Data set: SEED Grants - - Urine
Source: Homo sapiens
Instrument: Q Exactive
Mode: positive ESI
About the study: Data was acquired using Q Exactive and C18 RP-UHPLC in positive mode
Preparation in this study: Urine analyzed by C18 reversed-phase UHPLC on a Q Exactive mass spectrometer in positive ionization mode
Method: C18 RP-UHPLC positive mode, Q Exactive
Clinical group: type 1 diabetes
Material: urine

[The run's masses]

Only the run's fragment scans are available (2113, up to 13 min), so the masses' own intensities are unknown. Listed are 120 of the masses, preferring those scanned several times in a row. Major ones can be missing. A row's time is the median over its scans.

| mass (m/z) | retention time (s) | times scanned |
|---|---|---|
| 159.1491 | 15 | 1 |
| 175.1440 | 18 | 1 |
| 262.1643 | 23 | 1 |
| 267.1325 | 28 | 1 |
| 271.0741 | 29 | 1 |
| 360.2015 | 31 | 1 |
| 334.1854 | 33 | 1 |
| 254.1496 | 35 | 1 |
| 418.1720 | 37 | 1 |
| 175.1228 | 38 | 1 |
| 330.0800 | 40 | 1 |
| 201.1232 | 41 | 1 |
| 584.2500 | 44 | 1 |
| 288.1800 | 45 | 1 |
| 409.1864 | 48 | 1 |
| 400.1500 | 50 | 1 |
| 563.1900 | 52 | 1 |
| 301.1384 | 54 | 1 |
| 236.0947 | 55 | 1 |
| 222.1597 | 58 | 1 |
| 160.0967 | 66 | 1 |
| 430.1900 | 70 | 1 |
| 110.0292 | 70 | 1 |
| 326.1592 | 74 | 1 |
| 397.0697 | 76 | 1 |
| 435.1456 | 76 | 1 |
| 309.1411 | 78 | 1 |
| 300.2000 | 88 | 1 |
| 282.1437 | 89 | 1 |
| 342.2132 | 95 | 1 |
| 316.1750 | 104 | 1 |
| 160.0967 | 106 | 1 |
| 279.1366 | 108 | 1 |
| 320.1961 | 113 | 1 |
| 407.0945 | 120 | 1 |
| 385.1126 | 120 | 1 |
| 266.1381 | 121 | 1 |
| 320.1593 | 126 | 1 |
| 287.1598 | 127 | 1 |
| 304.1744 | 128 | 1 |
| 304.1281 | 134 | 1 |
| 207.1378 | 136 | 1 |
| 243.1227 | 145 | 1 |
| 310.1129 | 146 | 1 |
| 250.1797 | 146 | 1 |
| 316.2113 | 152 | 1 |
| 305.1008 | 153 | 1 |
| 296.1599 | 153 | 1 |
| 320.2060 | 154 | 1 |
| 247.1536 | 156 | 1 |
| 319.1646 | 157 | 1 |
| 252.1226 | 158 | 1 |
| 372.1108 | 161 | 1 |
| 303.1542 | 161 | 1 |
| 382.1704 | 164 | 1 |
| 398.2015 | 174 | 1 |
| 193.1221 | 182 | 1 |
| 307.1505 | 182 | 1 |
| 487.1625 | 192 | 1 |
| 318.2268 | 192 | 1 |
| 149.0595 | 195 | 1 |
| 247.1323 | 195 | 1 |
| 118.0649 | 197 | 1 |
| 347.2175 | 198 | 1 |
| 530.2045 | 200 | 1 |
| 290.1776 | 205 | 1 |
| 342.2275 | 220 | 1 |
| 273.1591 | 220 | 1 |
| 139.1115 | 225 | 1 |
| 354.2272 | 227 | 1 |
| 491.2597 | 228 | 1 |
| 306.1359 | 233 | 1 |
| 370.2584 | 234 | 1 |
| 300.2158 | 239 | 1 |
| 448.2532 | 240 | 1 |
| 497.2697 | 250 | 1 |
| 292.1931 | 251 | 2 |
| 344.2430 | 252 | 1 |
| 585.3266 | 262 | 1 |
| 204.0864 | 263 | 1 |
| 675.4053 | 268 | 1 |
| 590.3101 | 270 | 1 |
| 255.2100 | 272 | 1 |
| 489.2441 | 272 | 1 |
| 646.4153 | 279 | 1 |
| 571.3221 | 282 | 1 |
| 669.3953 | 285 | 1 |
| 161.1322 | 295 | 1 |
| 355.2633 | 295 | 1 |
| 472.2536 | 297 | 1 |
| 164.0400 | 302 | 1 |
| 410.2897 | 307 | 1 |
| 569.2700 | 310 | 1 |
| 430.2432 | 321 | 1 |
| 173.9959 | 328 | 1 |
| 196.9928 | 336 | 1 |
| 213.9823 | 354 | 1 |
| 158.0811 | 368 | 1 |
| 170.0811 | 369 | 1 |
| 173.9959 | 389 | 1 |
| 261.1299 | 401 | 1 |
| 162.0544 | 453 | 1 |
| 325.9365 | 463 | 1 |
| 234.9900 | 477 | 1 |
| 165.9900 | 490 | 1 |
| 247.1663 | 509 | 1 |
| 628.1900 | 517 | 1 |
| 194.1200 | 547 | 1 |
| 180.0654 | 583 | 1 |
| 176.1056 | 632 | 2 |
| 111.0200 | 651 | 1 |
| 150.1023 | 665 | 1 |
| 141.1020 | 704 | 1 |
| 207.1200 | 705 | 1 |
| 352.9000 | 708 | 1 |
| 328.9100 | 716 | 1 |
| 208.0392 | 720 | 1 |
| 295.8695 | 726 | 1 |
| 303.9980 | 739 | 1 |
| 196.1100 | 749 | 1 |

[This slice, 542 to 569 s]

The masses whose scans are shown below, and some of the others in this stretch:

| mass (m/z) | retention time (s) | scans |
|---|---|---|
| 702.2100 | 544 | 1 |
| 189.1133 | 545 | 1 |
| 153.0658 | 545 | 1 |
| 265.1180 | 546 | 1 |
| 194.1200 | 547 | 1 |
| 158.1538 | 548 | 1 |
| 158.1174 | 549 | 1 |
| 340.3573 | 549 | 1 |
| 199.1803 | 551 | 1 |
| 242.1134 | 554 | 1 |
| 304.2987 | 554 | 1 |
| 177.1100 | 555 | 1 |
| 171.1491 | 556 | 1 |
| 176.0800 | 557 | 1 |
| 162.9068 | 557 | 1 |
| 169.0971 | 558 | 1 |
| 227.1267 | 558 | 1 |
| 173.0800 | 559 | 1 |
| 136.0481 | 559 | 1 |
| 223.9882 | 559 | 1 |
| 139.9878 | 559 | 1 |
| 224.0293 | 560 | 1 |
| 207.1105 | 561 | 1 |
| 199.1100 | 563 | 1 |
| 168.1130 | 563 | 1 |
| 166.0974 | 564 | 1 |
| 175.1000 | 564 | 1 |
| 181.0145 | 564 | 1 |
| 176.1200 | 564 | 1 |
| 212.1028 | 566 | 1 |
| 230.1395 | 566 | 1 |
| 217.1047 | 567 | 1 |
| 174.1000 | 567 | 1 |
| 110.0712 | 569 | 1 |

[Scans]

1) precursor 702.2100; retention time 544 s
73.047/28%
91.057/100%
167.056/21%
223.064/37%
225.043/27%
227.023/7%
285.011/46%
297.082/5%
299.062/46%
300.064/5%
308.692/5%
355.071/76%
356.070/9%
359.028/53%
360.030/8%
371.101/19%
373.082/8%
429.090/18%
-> Likely siloxane background ion.

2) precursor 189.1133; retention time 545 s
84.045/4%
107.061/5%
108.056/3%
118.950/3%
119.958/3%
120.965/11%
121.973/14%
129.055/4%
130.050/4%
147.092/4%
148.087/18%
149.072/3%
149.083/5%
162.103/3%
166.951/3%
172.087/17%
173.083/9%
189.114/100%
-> Ion formula probably C10H13N4+.

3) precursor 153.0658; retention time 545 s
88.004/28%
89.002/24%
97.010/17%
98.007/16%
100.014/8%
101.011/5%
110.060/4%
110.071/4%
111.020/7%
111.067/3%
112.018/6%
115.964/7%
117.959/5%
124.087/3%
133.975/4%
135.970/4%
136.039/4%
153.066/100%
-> Ion formula probably C7H9N2O2+.

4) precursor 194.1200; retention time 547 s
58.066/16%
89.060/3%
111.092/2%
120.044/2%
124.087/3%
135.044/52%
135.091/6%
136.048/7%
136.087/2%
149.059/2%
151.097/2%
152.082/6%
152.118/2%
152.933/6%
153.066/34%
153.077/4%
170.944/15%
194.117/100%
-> Ion C11H16NO2+, likely [M+H]+ of C11H15NO2; structure open.

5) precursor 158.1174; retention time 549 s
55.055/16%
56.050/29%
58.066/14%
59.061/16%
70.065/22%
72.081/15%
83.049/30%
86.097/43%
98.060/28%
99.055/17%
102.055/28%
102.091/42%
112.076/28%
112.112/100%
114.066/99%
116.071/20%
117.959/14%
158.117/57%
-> Ion C8H16NO2+, likely [M+H]+ of C8H15NO2; structure open.
Peaks:
- 55.055 = C4H7+
- 56.050 = C3H6N+
- 58.066 = C3H8N+
- 70.065 = C4H8N+ (loss of C4H8O2)
- 72.081 = C4H10N+ (loss of C4H6O2)
- 83.049 = C5H7O+ (loss of C3H9NO)
- 86.097 = C5H12N+ (loss of C3H4O2)
- 98.060 = C5H8NO+ (loss of C3H8O)
- 102.055 = C4H8NO2+ (loss of C4H8)
- 102.091 = C5H12NO+ (loss of C3H4O)
- 112.076 = C6H10NO+ (loss of C2H6O)
- 112.112 = C7H14N+ (loss of CH2O2)
- 116.071 = C5H10NO2+ (loss of C3H6)
- 158.117 = C8H16NO2+ precursor

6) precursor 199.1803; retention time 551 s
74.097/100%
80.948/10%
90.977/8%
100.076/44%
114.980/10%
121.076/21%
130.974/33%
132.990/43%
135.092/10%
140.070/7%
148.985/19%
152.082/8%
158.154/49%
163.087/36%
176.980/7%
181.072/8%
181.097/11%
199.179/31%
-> Ion formula probably C11H23N2O+. Likely class: Organic carbonic acids and derivatives.
Peaks:
- 74.097 = C4H12N+
- 100.076 = C5H10NO+ (loss of C6H13N)
- 158.154 = C9H20NO+ (loss of C2H3N)
- 199.179 = C11H23N2O+ precursor

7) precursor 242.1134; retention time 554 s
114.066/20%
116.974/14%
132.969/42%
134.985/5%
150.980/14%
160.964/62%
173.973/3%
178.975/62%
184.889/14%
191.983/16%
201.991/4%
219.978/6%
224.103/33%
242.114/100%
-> Likely inorganic or metal-containing ion.

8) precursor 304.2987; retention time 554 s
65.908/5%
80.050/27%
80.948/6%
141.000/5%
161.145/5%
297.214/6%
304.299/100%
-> Ion formula probably C21H38N+. Likely class: Pyridines and derivatives.
Peaks:
- 80.050 = C5H6N+
- 304.299 = C21H38N+ precursor

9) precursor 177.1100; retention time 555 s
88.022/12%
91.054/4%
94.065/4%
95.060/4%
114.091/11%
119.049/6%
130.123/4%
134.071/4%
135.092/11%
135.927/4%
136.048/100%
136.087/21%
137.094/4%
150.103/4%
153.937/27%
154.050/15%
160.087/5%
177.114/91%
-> No confident formula. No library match.

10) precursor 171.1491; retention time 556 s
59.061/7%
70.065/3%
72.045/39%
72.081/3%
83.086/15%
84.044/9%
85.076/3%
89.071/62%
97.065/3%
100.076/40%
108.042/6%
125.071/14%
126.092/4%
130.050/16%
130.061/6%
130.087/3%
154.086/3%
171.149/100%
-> Tentatively 3-Cyclohexyl-1,1-dimethylurea, CN(C)C(=O)NC1CCCCC1 or a related isomer (C9H18N2O, [M+H]+).
Peaks:
- 59.061 = C2H7N2+
- 70.065 = C4H8N+
- 72.045 = C3H6NO+ (loss of C6H13N)
- 72.081 = C4H10N+ (loss of C5H9NO)
- 83.086 = C6H11+ (loss of C3H8N2O)
- 84.044 = C4H6NO+ (loss of C5H13N)
- 85.076 = C4H9N2+ (loss of C5H10O)
- 89.071 = C3H9N2O+ (loss of C6H10)
- 97.065 = C6H9O+ (loss of C3H10N2)
- 100.076 = C5H10NO+ (loss of C4H9N)
- 126.092 = C7H12NO+ (loss of C2H7N)
- 171.149 = C9H19N2O+ precursor
Ranked candidates for C9H18N2O [M+H]+:
- 3-Cyclohexyl-1,1-dimethylurea, CN(C)C(=O)NC1CCCCC1, p=44%
- other, p=56%

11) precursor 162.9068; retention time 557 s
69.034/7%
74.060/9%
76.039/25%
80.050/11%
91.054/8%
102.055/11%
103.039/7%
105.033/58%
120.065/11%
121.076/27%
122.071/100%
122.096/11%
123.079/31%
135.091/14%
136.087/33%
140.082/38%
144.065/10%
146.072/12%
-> No confident formula. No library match.

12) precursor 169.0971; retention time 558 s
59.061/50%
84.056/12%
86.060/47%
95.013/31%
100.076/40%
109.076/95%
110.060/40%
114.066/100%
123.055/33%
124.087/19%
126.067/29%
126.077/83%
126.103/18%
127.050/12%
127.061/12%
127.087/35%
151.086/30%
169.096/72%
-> Ion C8H13N2O2+, likely [M+H]+ of C8H12N2O2; structure open.
Peaks:
- 59.061 = C2H7N2+
- 86.060 = C4H8NO+ (loss of C4H5NO)
- 95.013 = C5H3O2+ (loss of C3H10N2)
- 100.076 = C5H10NO+ (loss of C3H3NO)
- 109.076 = C6H9N2+ (loss of C2H4O2)
- 110.060 = C6H8NO+ (loss of C2H5NO)
- 123.055 = C6H7N2O+ (loss of C2H6O)
- 127.050 = C5H7N2O2+ (loss of C3H6)
- 127.087 = C6H11N2O+ (loss of C2H2O)
- 151.086 = C8H11N2O+ (loss of H2O)
- 169.096 = C8H13N2O2+ precursor
Ranked candidates for C8H12N2O2 [M+H]+:
- N-(3-aminopropyl)furan-2-carboxamide, NCCCNC(=O)c1ccco1, p=49%
- other, p=51%

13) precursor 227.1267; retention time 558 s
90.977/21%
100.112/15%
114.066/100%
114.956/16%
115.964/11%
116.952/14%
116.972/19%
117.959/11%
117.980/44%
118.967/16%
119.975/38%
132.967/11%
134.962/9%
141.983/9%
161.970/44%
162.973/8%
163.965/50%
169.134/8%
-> Likely inorganic or metal-containing ion.

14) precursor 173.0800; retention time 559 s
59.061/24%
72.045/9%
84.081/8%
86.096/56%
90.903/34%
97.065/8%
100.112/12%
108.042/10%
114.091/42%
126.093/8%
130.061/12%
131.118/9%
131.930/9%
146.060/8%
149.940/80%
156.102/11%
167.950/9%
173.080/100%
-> Low-mass fragments fit 97.065 C6H9O+. No confident formula. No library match.

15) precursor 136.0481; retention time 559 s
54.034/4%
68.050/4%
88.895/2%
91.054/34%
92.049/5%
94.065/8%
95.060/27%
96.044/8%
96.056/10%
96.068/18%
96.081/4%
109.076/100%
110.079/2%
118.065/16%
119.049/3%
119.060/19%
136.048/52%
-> Low-mass fragments fit 96.056 C4H6N3+. No confident formula. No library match.

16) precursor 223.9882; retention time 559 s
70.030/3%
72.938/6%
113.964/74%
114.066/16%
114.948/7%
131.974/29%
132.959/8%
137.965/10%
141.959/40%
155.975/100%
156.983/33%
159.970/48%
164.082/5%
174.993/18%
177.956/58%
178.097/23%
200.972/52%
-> Likely inorganic or metal-containing ion.

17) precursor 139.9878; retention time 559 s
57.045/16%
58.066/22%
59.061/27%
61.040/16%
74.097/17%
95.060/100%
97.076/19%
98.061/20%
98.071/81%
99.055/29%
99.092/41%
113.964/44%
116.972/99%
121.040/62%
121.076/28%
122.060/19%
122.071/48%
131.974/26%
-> No confident formula. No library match.

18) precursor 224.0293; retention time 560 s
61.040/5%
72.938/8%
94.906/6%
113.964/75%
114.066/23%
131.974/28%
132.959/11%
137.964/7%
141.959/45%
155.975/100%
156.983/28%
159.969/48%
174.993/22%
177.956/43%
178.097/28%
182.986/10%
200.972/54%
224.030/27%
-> Likely inorganic or metal-containing ion.

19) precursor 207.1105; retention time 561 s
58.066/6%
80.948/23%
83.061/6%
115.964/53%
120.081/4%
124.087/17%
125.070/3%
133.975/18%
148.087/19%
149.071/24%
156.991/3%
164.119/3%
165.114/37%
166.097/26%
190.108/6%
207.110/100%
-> Low-mass fragments fit 166.097 C8H12N3O+, 165.114 C8H13N4+, 148.087 C8H10N3+, 83.061 C4H7N2+, 58.066 C3H8N+. No confident formula. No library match.

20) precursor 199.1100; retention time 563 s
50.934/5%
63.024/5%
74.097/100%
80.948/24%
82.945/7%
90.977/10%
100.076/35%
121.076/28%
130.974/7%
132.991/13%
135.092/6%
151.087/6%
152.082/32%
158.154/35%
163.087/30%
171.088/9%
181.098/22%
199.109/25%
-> Ion C9H15N2O3+, likely [M+H]+ of C9H14N2O3; structure open.
Peaks:
- 74.097 = C4H12N+
- 100.076 = C5H10NO+ (loss of C4H5NO2)
- 121.076 = C7H9N2+ (loss of C2H6O3)
- 135.092 = C8H11N2+ (loss of CH2O2 + H2O)
- 151.087 = C8H11N2O+ (loss of CH4O2)
- 163.087 = C9H11N2O+ (loss of 2 H2O)
- 181.098 = C9H13N2O2+ (loss of H2O)
- 199.109 = C9H15N2O3+ precursor

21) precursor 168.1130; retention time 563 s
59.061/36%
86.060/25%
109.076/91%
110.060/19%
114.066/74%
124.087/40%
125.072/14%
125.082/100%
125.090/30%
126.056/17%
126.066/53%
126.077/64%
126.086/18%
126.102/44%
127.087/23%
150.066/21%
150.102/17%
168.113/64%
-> Ion C8H14N3O+, likely [M+H]+ of C8H13N3O; structure open.
Peaks:
- 59.061 = C2H7N2+
- 86.060 = C4H8NO+ (loss of C4H6N2)
- 109.076 = C6H9N2+ (loss of C2H5NO)
- 110.060 = C6H8NO+ (loss of C2H6N2)
- 114.066 = C4H8N3O+ (loss of C4H6)
- 124.087 = C6H10N3+ (loss of C2H4O)
- 126.066 = C5H8N3O+ (loss of C3H6)
- 126.102 = C6H12N3+ (loss of C2H2O)
- 127.087 = C6H11N2O+ (loss of C2H3N)
- 150.102 = C8H12N3+ (loss of H2O)
- 168.113 = C8H14N3O+ precursor

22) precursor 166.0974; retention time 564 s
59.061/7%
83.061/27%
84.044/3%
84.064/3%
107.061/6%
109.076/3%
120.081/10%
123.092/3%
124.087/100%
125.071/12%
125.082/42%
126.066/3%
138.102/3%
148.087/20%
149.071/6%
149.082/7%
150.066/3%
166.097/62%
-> Ion C8H12N3O+, likely [M+H]+ of C8H11N3O; structure open.
Peaks:
- 59.061 = C2H7N2+
- 83.061 = C4H7N2+ (loss of C4H5NO)
- 107.061 = C6H7N2+ (loss of C2H5NO)
- 124.087 = C6H10N3+ (loss of C2H2O)
- 125.071 = C6H9N2O+ (loss of C2H3N)
- 148.087 = C8H10N3+ (loss of H2O)
- 149.071 = C8H9N2O+ (loss of NH3)
- 166.097 = C8H12N3O+ precursor
Ranked candidates for C8H11N3O [M+H]+:
- N-(2,5-dimethylpyrimidin-4-yl)acetamide, CC(=O)Nc1nc(C)ncc1C (in silico), p=9%
- CC(=O)Nc1cnc(C)nc1C (in silico), p=4%
- CC(=O)Nc1nc(C)cnc1C (in silico), p=4%
- other, p=83%

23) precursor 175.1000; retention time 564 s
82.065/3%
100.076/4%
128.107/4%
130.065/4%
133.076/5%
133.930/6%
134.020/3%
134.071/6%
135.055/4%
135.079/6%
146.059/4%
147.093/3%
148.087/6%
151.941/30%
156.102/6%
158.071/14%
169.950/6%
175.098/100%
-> Ion C9H11N4+, likely [M+H]+ of C9H10N4; structure open.

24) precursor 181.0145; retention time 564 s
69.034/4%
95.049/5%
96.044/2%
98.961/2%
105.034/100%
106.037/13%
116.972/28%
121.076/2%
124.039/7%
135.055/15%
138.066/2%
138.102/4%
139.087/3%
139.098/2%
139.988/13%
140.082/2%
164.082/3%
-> Likely inorganic or metal-containing ion. This scan alone may not settle the call.

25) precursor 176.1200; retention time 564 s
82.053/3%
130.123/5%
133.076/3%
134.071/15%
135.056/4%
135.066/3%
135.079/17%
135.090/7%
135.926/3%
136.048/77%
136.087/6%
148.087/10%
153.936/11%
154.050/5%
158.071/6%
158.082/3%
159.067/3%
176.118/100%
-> Low-mass fragments fit 148.087 C8H10N3+, 136.087 C7H10N3+. No confident formula. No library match.

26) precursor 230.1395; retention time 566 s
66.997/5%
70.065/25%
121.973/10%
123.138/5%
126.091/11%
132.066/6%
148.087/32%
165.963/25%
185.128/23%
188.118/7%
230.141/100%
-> Low-mass fragments fit 148.087 C8H10N3+, 132.066 C5H10NO3+, 126.091 C7H12NO+, 70.065 C4H8N+. No confident formula. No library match.

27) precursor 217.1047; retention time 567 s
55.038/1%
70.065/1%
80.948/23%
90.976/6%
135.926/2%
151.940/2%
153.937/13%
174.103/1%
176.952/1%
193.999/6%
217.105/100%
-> Likely inorganic or metal-containing ion.

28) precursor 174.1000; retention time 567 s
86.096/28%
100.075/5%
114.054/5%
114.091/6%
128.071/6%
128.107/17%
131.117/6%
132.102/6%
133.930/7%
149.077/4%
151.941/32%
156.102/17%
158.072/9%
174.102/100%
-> Low-mass fragments fit 132.102 C6H14NO2+, 128.107 C7H14NO+, 114.091 C6H12NO+, 114.054 C5H8NO2+, 100.075 C5H10NO+. No confident formula. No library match.

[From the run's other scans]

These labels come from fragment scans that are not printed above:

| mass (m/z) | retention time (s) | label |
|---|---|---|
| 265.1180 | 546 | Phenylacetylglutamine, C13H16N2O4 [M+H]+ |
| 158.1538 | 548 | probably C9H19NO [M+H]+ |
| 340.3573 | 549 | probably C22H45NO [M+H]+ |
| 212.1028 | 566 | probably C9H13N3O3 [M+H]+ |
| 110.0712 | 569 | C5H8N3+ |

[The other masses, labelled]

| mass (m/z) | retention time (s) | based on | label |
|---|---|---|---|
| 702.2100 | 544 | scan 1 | probably a siloxane background ion |
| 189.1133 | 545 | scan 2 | tentatively C10H13N4+ |
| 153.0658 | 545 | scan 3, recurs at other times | tentatively C7H9N2O2+ (perhaps background, or a peak's tail) |
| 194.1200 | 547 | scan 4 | probably C11H15NO2 [M+H]+ |
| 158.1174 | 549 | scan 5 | probably C8H15NO2 [M+H]+ |
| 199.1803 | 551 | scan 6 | tentatively C11H23N2O+ |
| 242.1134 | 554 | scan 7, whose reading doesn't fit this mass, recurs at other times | unknown (perhaps background, or a peak's tail) |
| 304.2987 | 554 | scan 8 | tentatively C21H38N+ |
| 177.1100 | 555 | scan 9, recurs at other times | unknown (perhaps background, or a peak's tail) |
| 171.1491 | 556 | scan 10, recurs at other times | tentatively 3-Cyclohexyl-1,1-dimethylurea or an isomer, C9H18N2O [M+H]+ (perhaps background, or a peak's tail) |
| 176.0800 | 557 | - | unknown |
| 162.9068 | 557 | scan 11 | unknown |
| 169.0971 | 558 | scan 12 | probably C8H12N2O2 [M+H]+ |
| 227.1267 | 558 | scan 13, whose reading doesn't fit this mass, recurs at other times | unknown (perhaps background, or a peak's tail) |
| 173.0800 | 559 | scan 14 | unknown |
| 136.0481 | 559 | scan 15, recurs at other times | unknown (perhaps background, or a peak's tail) |
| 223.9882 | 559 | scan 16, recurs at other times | probably an inorganic or metal-containing ion (perhaps background, or a peak's tail) |
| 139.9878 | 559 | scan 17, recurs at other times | unknown (perhaps background, or a peak's tail) |
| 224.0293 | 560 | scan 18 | probably an inorganic or metal-containing ion |
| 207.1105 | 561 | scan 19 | unknown |
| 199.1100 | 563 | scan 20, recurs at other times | probably C9H14N2O3 [M+H]+ (perhaps background, or a peak's tail) |
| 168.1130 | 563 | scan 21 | probably C8H13N3O [M+H]+ |
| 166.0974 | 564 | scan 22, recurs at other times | probably C8H11N3O [M+H]+ (perhaps background, or a peak's tail) |
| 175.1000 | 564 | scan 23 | probably C9H10N4 [M+H]+ |
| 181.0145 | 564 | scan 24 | probably an inorganic or metal-containing ion |
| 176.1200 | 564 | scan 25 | unknown |
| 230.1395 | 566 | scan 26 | unknown |
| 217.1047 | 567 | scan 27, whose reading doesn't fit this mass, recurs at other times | unknown (perhaps background, or a peak's tail) |
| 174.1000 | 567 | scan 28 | unknown |